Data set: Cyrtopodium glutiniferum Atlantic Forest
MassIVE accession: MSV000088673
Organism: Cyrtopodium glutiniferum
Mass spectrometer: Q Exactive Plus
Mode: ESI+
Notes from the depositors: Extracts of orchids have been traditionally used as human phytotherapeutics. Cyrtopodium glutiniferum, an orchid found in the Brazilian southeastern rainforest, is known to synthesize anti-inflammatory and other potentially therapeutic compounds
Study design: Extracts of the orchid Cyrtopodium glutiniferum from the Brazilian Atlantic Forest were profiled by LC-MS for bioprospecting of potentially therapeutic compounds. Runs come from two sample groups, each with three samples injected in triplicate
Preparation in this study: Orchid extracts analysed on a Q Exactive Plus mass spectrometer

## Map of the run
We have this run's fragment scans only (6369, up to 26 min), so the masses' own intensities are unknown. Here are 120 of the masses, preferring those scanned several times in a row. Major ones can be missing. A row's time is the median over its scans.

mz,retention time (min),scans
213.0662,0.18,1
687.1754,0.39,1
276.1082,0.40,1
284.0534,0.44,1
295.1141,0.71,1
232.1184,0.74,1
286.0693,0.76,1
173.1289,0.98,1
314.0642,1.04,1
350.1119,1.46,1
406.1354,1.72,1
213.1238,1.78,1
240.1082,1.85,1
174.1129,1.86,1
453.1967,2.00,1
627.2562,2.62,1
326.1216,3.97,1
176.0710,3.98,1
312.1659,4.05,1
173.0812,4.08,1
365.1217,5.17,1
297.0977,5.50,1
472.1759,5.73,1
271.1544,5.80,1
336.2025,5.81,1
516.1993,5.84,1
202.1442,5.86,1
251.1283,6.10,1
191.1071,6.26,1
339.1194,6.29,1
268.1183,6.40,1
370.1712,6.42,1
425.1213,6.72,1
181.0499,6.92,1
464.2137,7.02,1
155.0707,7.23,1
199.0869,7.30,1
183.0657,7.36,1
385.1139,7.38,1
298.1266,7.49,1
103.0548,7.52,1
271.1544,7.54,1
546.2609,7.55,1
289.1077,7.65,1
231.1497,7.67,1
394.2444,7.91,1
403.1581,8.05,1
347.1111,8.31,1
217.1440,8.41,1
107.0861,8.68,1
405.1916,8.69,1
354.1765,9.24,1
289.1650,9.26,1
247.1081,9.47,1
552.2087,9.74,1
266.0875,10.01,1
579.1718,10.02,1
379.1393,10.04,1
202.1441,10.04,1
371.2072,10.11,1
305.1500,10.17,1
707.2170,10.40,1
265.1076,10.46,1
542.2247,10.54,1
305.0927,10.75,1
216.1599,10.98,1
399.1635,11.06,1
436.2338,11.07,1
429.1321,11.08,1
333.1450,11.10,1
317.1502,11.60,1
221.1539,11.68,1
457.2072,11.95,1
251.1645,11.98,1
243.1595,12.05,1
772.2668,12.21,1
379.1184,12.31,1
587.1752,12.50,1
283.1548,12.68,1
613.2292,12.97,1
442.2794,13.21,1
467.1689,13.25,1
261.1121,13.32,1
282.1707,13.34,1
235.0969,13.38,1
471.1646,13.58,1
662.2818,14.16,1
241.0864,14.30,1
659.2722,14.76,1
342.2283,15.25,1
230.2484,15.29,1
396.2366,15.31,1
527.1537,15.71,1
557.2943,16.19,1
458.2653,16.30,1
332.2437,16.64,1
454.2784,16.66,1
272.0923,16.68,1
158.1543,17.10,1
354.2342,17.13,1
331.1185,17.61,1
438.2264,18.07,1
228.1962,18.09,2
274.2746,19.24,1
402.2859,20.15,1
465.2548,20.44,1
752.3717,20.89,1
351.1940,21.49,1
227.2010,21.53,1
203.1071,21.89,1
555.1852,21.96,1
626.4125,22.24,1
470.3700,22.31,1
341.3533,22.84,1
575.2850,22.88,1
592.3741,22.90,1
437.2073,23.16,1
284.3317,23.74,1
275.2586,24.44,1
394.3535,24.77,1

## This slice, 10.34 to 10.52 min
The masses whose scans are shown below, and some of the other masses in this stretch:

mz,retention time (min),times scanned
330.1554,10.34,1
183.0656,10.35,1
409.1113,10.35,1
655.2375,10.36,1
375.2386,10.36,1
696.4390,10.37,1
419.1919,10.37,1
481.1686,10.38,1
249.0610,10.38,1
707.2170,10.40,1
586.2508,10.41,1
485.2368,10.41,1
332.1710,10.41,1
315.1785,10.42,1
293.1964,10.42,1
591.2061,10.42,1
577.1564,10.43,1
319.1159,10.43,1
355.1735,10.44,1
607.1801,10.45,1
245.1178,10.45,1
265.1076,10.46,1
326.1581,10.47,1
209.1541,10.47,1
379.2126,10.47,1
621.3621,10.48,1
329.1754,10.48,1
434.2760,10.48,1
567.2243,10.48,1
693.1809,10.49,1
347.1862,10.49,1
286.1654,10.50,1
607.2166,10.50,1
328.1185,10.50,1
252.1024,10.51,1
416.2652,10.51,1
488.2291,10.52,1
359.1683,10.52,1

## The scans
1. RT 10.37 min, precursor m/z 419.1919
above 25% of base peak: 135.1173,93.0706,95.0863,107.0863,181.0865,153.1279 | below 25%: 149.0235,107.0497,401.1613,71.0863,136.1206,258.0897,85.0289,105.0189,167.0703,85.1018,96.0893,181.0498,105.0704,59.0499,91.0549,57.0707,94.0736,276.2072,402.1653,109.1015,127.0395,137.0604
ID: Ion formula probably C19H31O10+.
Peak assignments: 57.0707 C4H9+; 59.0499 C3H7O+; 71.0863 C5H11+; 85.0289 C4H5O2+; 85.1018 C6H13+; 91.0549 C7H7+; 93.0706 C7H9+; 95.0863 C7H11+; 105.0189 C3H5O4+; 105.0704 C8H9+; 107.0497 C7H7O+; 107.0863 C8H11+; 135.1173 C10H15+; 149.0235 C8H5O3+; 153.1279 C10H17O+; 167.0703 C9H11O3+; 181.0498 C9H9O4+; 181.0865 C10H13O3+

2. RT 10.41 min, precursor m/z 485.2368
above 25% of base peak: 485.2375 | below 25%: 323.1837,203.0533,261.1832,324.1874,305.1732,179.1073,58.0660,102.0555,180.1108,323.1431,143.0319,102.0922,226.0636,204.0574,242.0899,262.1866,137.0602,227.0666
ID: Likely formula C22H38O10 ([M+Na]+, ion C22H38NaO10+).
Peak assignments: 143.0319 C4H8NaO4+; 179.1073 C11H15O2+; 203.0533 C6H12NaO6+; 261.1832 C15H26NaO2+; 305.1732 C16H26NaO4+ (loss of C6H12O6); 323.1837 C16H28NaO5+ (loss of C6H10O5); 485.2375 C22H38NaO10+ precursor

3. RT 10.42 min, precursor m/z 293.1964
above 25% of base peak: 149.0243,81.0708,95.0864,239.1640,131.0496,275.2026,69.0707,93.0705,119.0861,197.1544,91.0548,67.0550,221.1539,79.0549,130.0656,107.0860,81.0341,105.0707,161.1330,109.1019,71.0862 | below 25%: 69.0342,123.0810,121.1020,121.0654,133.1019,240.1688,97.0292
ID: Likely formula C14H28O6 ([M+H]+, ion C14H29O6+).
Peak assignments: 67.0550 C5H7+; 69.0342 C4H5O+; 69.0707 C5H9+; 71.0862 C5H11+; 79.0549 C6H7+; 81.0341 C5H5O+; 81.0708 C6H9+; 91.0548 C7H7+; 93.0705 C7H9+; 95.0864 C7H11+; 97.0292 C5H5O2+; 105.0707 C8H9+; 107.0860 C8H11+; 109.1019 C8H13+; 119.0861 C9H11+; 121.0654 C8H9O+; 121.1020 C9H13+; 123.0810 C8H11O+; 131.0496 C9H7O+; 133.1019 C10H13+; 161.1330 C12H17+; 197.1544 C12H21O2+; 221.1539 C14H21O2+

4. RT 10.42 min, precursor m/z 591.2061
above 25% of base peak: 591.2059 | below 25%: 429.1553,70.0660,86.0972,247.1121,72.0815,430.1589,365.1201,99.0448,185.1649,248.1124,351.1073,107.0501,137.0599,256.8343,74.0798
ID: Losses from the precursor: C6H10O5 to 429.1553. Small ions: 107.0501 C7H7O+, 99.0448 C5H7O2+, 86.0972 C5H12N+, 72.0815 C4H10N+, 70.0660 C4H8N+.

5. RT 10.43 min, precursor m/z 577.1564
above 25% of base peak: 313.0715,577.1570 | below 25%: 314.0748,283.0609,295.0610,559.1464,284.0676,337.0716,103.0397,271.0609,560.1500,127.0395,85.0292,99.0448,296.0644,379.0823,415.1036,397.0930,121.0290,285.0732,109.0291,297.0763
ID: [M+H]+ of C27H28O14; a weak lead is Vitexin 6''-(3-hydroxy-3-methylglutarate), CC(O)(CC(=O)O)CC(=O)OCC1OC(c2c(O)cc(O)c3c(=O)cc(-c4ccc(O)cc4)oc23)C(O)C(O)C1O or something close to it. Likely class: Flavonoids.
Peak assignments: 85.0292 C4H5O2+; 99.0448 C5H7O2+; 103.0397 C4H7O3+; 127.0395 C6H7O3+; 271.0609 C15H11O5+; 283.0609 C16H11O5+; 295.0610 C17H11O5+; 313.0715 C17H13O6+; 337.0716 C19H13O6+; 379.0823 C21H15O7+ (loss of C6H14O7); 397.0930 C21H17O8+ (loss of C6H12O6); 415.1036 C21H19O9+ (loss of C6H10O5); 559.1464 C27H27O13+ (loss of H2O); 577.1570 C27H29O14+ precursor
Possible structures for C27H28O14 [M+H]+ (probability): Vitexin 6''-(3-hydroxy-3-methylglutarate), CC(O)(CC(=O)O)CC(=O)OCC1OC(c2c(O)cc(O)c3c(=O)cc(-c4ccc(O)cc4)oc23)C(O)C(O)C1O (0.34); other (0.66)

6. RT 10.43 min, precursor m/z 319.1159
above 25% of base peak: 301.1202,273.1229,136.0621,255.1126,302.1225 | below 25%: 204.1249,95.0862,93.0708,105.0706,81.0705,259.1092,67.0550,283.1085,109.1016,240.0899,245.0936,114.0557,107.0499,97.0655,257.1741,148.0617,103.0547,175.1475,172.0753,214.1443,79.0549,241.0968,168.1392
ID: Small ions: 168.1392 C10H18NO+, 148.0617 C5H10NO4+, 136.0621 C5H6N5+, 114.0557 C5H8NO2+, 109.1016 C8H13+, 107.0499 C7H7O+, 105.0706 C8H9+, 103.0547 C8H7+, 97.0655 C6H9O+, 95.0862 C7H11+, 93.0708 C7H9+, 81.0705 C6H9+, 79.0549 C6H7+, 67.0550 C5H7+.

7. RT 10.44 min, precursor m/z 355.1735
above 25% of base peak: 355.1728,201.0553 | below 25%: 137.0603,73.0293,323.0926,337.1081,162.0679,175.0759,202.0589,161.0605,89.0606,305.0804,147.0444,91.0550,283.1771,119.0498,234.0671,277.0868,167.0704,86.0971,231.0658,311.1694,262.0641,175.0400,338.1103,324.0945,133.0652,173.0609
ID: Reads as calcium adduct ion (CaC16H31N2O2S+).

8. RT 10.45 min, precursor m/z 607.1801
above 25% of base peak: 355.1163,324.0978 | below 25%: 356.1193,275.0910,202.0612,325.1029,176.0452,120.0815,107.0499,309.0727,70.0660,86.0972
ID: Likely formula C27H36O13 ([M+K]+, ion C27H36KO13+). Likely class: Stilbenes. Another ion of the same compound would help confirm this.
Peak assignments: 107.0499 C7H7O+; 275.0910 C10H20KO6+; 324.0978 C14H21KO6+•; 355.1163 C15H24KO7+

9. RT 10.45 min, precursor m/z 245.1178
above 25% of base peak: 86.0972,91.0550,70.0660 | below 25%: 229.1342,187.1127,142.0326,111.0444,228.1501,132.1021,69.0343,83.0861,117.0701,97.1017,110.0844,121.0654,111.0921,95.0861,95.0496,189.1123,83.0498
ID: Small ions: 91.0550 C7H7+, 86.0972 C5H12N+.

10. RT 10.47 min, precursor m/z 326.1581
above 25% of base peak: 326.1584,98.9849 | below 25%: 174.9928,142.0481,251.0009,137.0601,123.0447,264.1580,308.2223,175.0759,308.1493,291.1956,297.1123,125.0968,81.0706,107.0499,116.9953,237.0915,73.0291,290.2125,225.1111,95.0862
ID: Likely formula C14H25NO6 ([M+Na]+, ion C14H25NNaO6+). Another ion of the same compound would help confirm this.
Peak assignments: 81.0706 C6H9+; 123.0447 C7H7O2+; 125.0968 C8H13O+; 137.0601 C8H9O2+; 142.0481 C4H9NNaO3+ (loss of C10H16O3); 175.0759 C11H11O2+; 264.1580 C13H23NNaO3+ (loss of CH2O3); 308.1493 C14H23NNaO5+ (loss of H2O); 326.1584 C14H25NNaO6+ precursor

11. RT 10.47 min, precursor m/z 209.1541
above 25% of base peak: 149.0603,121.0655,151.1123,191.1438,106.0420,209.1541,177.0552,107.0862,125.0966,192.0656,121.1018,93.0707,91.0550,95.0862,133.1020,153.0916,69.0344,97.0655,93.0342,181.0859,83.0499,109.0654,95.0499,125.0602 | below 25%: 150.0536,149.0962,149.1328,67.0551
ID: Likely formula C13H20O2 ([M+H]+, ion C13H21O2+). This scan alone may not settle the call.
Peak assignments: 67.0551 C5H7+ (loss of C8H14O2); 69.0344 C4H5O+ (loss of C9H16O); 83.0499 C5H7O+ (loss of C8H14O); 91.0550 C7H7+ (loss of C6H14O2); 93.0342 C6H5O+ (loss of C7H16O); 93.0707 C7H9+ (loss of C6H12O2); 95.0499 C6H7O+ (loss of C7H14O); 95.0862 C7H11+ (loss of C6H10O2); 97.0655 C6H9O+ (loss of C7H12O); 106.0420 C7H6O+•; 107.0862 C8H11+ (loss of C5H10O2); 109.0654 C7H9O+ (loss of C6H12O); 121.0655 C8H9O+ (loss of C5H12O); 121.1018 C9H13+ (loss of C4H8O2); 125.0602 C7H9O2+ (loss of C6H12); 125.0966 C8H13O+ (loss of C5H8O); 133.1020 C10H13+ (loss of C3H8O2); 149.0962 C10H13O+ (loss of C3H8O); 149.1328 C11H17+ (loss of C2H4O2); 151.1123 C10H15O+ (loss of C3H6O); 153.0916 C9H13O2+ (loss of C4H8); 191.1438 C13H19O+ (loss of H2O); 209.1541 C13H21O2+ precursor
Possible structures for C13H20O2 [M+H]+ (probability): CC(=O)C=CC12OC1(C)CCCC2(C)C (0.09); hydroxy-beta-ionone, CC(=O)C=CC1=C(C)CC(O)CC1(C)C (0.06); other (0.85)

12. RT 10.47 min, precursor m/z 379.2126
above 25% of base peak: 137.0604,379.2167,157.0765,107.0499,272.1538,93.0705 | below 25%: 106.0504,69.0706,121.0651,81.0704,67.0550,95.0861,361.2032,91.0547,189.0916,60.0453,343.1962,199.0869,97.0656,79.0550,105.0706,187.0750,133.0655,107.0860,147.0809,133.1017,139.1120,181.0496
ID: Losses from the precursor: H2O to 361.2032. Small ions: 157.0765 C10H9N2+, 147.0809 C10H11O+, 139.1120 C9H15O+, 137.0604 C8H9O2+, 133.1017 C10H13+, 121.0651 C8H9O+, 107.0860 C8H11+, 107.0499 C7H7O+, 106.0504 C3H8NO3+, 105.0706 C8H9+, 97.0656 C6H9O+, 95.0861 C7H11+, 93.0705 C7H9+, 91.0547 C7H7+, 81.0704 C6H9+, 79.0550 C6H7+, 69.0706 C5H9+, 67.0550 C5H7+.

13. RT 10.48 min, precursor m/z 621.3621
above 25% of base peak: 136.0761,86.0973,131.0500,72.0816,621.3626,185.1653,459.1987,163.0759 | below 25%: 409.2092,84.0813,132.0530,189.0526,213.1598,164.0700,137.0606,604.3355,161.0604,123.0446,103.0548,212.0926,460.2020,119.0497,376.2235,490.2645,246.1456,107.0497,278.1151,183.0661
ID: Likely formula C30H48N6O8 ([M+H]+, ion C30H49N6O8+).
Peak assignments: 72.0816 C4H10N+; 84.0813 C5H10N+; 86.0973 C5H12N+; 103.0548 C8H7+; 107.0497 C7H7O+; 119.0497 C8H7O+; 123.0446 C7H7O2+; 131.0500 C9H7O+; 136.0761 C8H10NO+; 137.0606 C8H9O2+; 161.0604 C10H9O2+; 163.0759 C10H11O2+; 164.0700 C7H8N4O+•; 183.0661 C9H11O4+; 185.1653 C10H21N2O+; 212.0926 C10H14NO4+; 246.1456 C10H20N3O4+; 278.1151 C13H16N3O4+; 409.2092 C19H29N4O6+; 621.3626 C30H49N6O8+ precursor

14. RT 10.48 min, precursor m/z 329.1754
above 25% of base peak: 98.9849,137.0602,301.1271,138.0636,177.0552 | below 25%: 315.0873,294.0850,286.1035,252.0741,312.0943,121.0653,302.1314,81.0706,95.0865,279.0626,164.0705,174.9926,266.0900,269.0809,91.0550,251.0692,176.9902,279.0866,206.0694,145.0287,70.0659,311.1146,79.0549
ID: Ion formula probably C20H25O4+.

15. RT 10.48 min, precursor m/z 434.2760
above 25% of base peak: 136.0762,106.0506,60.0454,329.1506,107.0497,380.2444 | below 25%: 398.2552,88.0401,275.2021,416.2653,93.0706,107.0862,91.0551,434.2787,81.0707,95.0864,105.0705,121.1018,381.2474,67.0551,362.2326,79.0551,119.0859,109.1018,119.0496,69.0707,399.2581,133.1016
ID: Likely formula C21H39NO8 ([M+H]+, ion C21H40NO8+).
Peak assignments: 60.0454 C2H6NO+; 67.0551 C5H7+; 69.0707 C5H9+; 79.0551 C6H7+; 81.0707 C6H9+; 88.0401 C3H6NO2+; 91.0551 C7H7+; 93.0706 C7H9+; 95.0864 C7H11+; 105.0705 C8H9+; 106.0506 C3H8NO3+; 107.0497 C7H7O+; 107.0862 C8H11+; 109.1018 C8H13+; 119.0496 C8H7O+; 119.0859 C9H11+; 121.1018 C9H13+; 133.1016 C10H13+; 136.0762 C8H10NO+; 275.2021 C18H27O2+; 380.2444 C21H34NO5+ (loss of 3 H2O); 398.2552 C21H36NO6+ (loss of 2 H2O); 416.2653 C21H38NO7+ (loss of H2O); 434.2787 C21H40NO8+ precursor

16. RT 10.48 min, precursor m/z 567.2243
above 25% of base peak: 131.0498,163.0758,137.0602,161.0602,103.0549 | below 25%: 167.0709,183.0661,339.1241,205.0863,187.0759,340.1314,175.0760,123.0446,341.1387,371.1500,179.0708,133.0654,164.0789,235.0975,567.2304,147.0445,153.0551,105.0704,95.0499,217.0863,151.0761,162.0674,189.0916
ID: Likely formula C31H36O11 ([M+H-H2O]+, ion C31H35O10+).
Peak assignments: 95.0499 C6H7O+; 103.0549 C8H7+; 105.0704 C8H9+; 123.0446 C7H7O2+; 131.0498 C9H7O+; 133.0654 C9H9O+; 137.0602 C8H9O2+; 147.0445 C9H7O2+; 151.0761 C9H11O2+; 153.0551 C8H9O3+; 161.0602 C10H9O2+; 163.0758 C10H11O2+; 167.0709 C9H11O3+; 175.0760 C11H11O2+; 179.0708 C10H11O3+; 183.0661 C9H11O4+; 187.0759 C12H11O2+; 189.0916 C12H13O2+; 205.0863 C12H13O3+; 217.0863 C13H13O3+; 235.0975 C13H15O4+; 339.1241 C20H19O5+; 340.1314 C20H20O5+•; 371.1500 C21H23O6+ (loss of C10H12O4); 567.2304 C31H35O10+ precursor
Possible structures for C31H36O11 [M+H-H2O]+ (probability): Hedyotol C, COc1cc(C(O)C(CO)Oc2c(OC)cc(C3OCC4C(c5ccc(O)c(OC)c5)OCC34)cc2OC)ccc1O (0.07); COc1ccc(C(O)C(CO)Oc2c(OC)cc(C3OCC4C(c5ccc(O)c(OC)c5)OCC34)cc2OC)cc1O (0.05); other (0.88)

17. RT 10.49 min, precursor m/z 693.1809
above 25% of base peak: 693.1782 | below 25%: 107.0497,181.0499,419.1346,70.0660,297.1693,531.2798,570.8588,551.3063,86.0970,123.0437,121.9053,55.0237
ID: Small ions: 107.0497 C7H7O+, 86.0970 C5H12N+, 70.0660 C4H8N+.

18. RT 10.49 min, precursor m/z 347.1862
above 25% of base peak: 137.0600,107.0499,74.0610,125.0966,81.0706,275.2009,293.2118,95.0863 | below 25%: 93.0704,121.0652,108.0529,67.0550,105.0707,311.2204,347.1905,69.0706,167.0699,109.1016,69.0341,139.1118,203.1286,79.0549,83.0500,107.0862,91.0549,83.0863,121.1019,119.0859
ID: Ion formula C20H27O5+; adduct and structure open.
Peak assignments: 67.0550 C5H7+; 69.0341 C4H5O+; 69.0706 C5H9+; 79.0549 C6H7+; 81.0706 C6H9+; 83.0500 C5H7O+; 83.0863 C6H11+; 91.0549 C7H7+; 93.0704 C7H9+; 95.0863 C7H11+; 105.0707 C8H9+; 107.0499 C7H7O+; 107.0862 C8H11+; 109.1016 C8H13+; 119.0859 C9H11+; 121.0652 C8H9O+; 121.1019 C9H13+; 125.0966 C8H13O+; 137.0600 C8H9O2+; 139.1118 C9H15O+; 203.1286 C10H19O4+ (loss of C10H8O); 347.1905 C20H27O5+ precursor

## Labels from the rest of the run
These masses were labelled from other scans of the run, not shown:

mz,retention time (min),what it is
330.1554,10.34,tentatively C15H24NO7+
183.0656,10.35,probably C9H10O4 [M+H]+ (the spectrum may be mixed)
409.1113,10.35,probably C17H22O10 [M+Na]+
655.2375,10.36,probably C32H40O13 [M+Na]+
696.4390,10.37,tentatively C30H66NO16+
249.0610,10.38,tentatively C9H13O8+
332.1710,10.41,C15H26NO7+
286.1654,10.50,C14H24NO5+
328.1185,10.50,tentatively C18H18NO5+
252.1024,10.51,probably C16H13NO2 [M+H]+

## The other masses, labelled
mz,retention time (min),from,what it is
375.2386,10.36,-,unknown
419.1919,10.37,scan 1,tentatively C19H31O10+
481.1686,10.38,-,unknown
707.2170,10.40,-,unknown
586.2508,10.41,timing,probably [M+NH4]+ of the molecule that gives 607.1801 (C27H36O13)
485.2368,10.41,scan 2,probably C22H38O10 [M+Na]+
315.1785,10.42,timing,probably [M+Na]+ of the molecule that gives 293.1964 (C14H28O6)
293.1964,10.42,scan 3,probably C14H28O6 [M+H]+
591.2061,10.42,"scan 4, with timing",probably [M+Na]+ of the molecule that gives 607.1801 (C27H36O13)
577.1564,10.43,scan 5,"tentatively Vitexin 6''-(3-hydroxy-3-methylglutarate) or an isomer, C27H28O14 [M+H]+"
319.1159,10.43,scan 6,unknown
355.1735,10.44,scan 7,probably a calcium adduct ion
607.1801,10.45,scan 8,probably C27H36O13 [M+K]+
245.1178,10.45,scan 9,unknown
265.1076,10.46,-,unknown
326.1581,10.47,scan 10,probably C14H25NO6 [M+Na]+
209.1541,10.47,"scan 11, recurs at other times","probably C13H20O2 [M+H]+ (perhaps background, or a peak's tail)"
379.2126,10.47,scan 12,unknown
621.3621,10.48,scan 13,probably C30H48N6O8 [M+H]+
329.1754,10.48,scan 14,tentatively C20H25O4+
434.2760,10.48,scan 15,probably C21H39NO8 [M+H]+
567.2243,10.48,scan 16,probably C31H36O11 [M+H-H2O]+
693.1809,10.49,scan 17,unknown
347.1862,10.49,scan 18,C20H27O5+
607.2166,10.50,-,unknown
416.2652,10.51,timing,probably [M+H-H2O]+ of the molecule that gives 434.2760 (C21H39NO8)
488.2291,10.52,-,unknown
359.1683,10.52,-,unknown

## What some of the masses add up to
- At 10.42 min, 2 masses probably come from one molecule, C14H28O6: 293.1964 [M+H]+ and 315.1785 [M+Na]+.
- At 10.45 min, 3 masses probably come from one molecule, C27H36O13: 607.1801 [M+K]+, 591.2061 [M+Na]+ and 586.2508 [M+NH4]+.
- At 10.48 min, 2 masses probably come from one molecule, C21H39NO8: 434.2760 [M+H]+ and 416.2652 [M+H-H2O]+.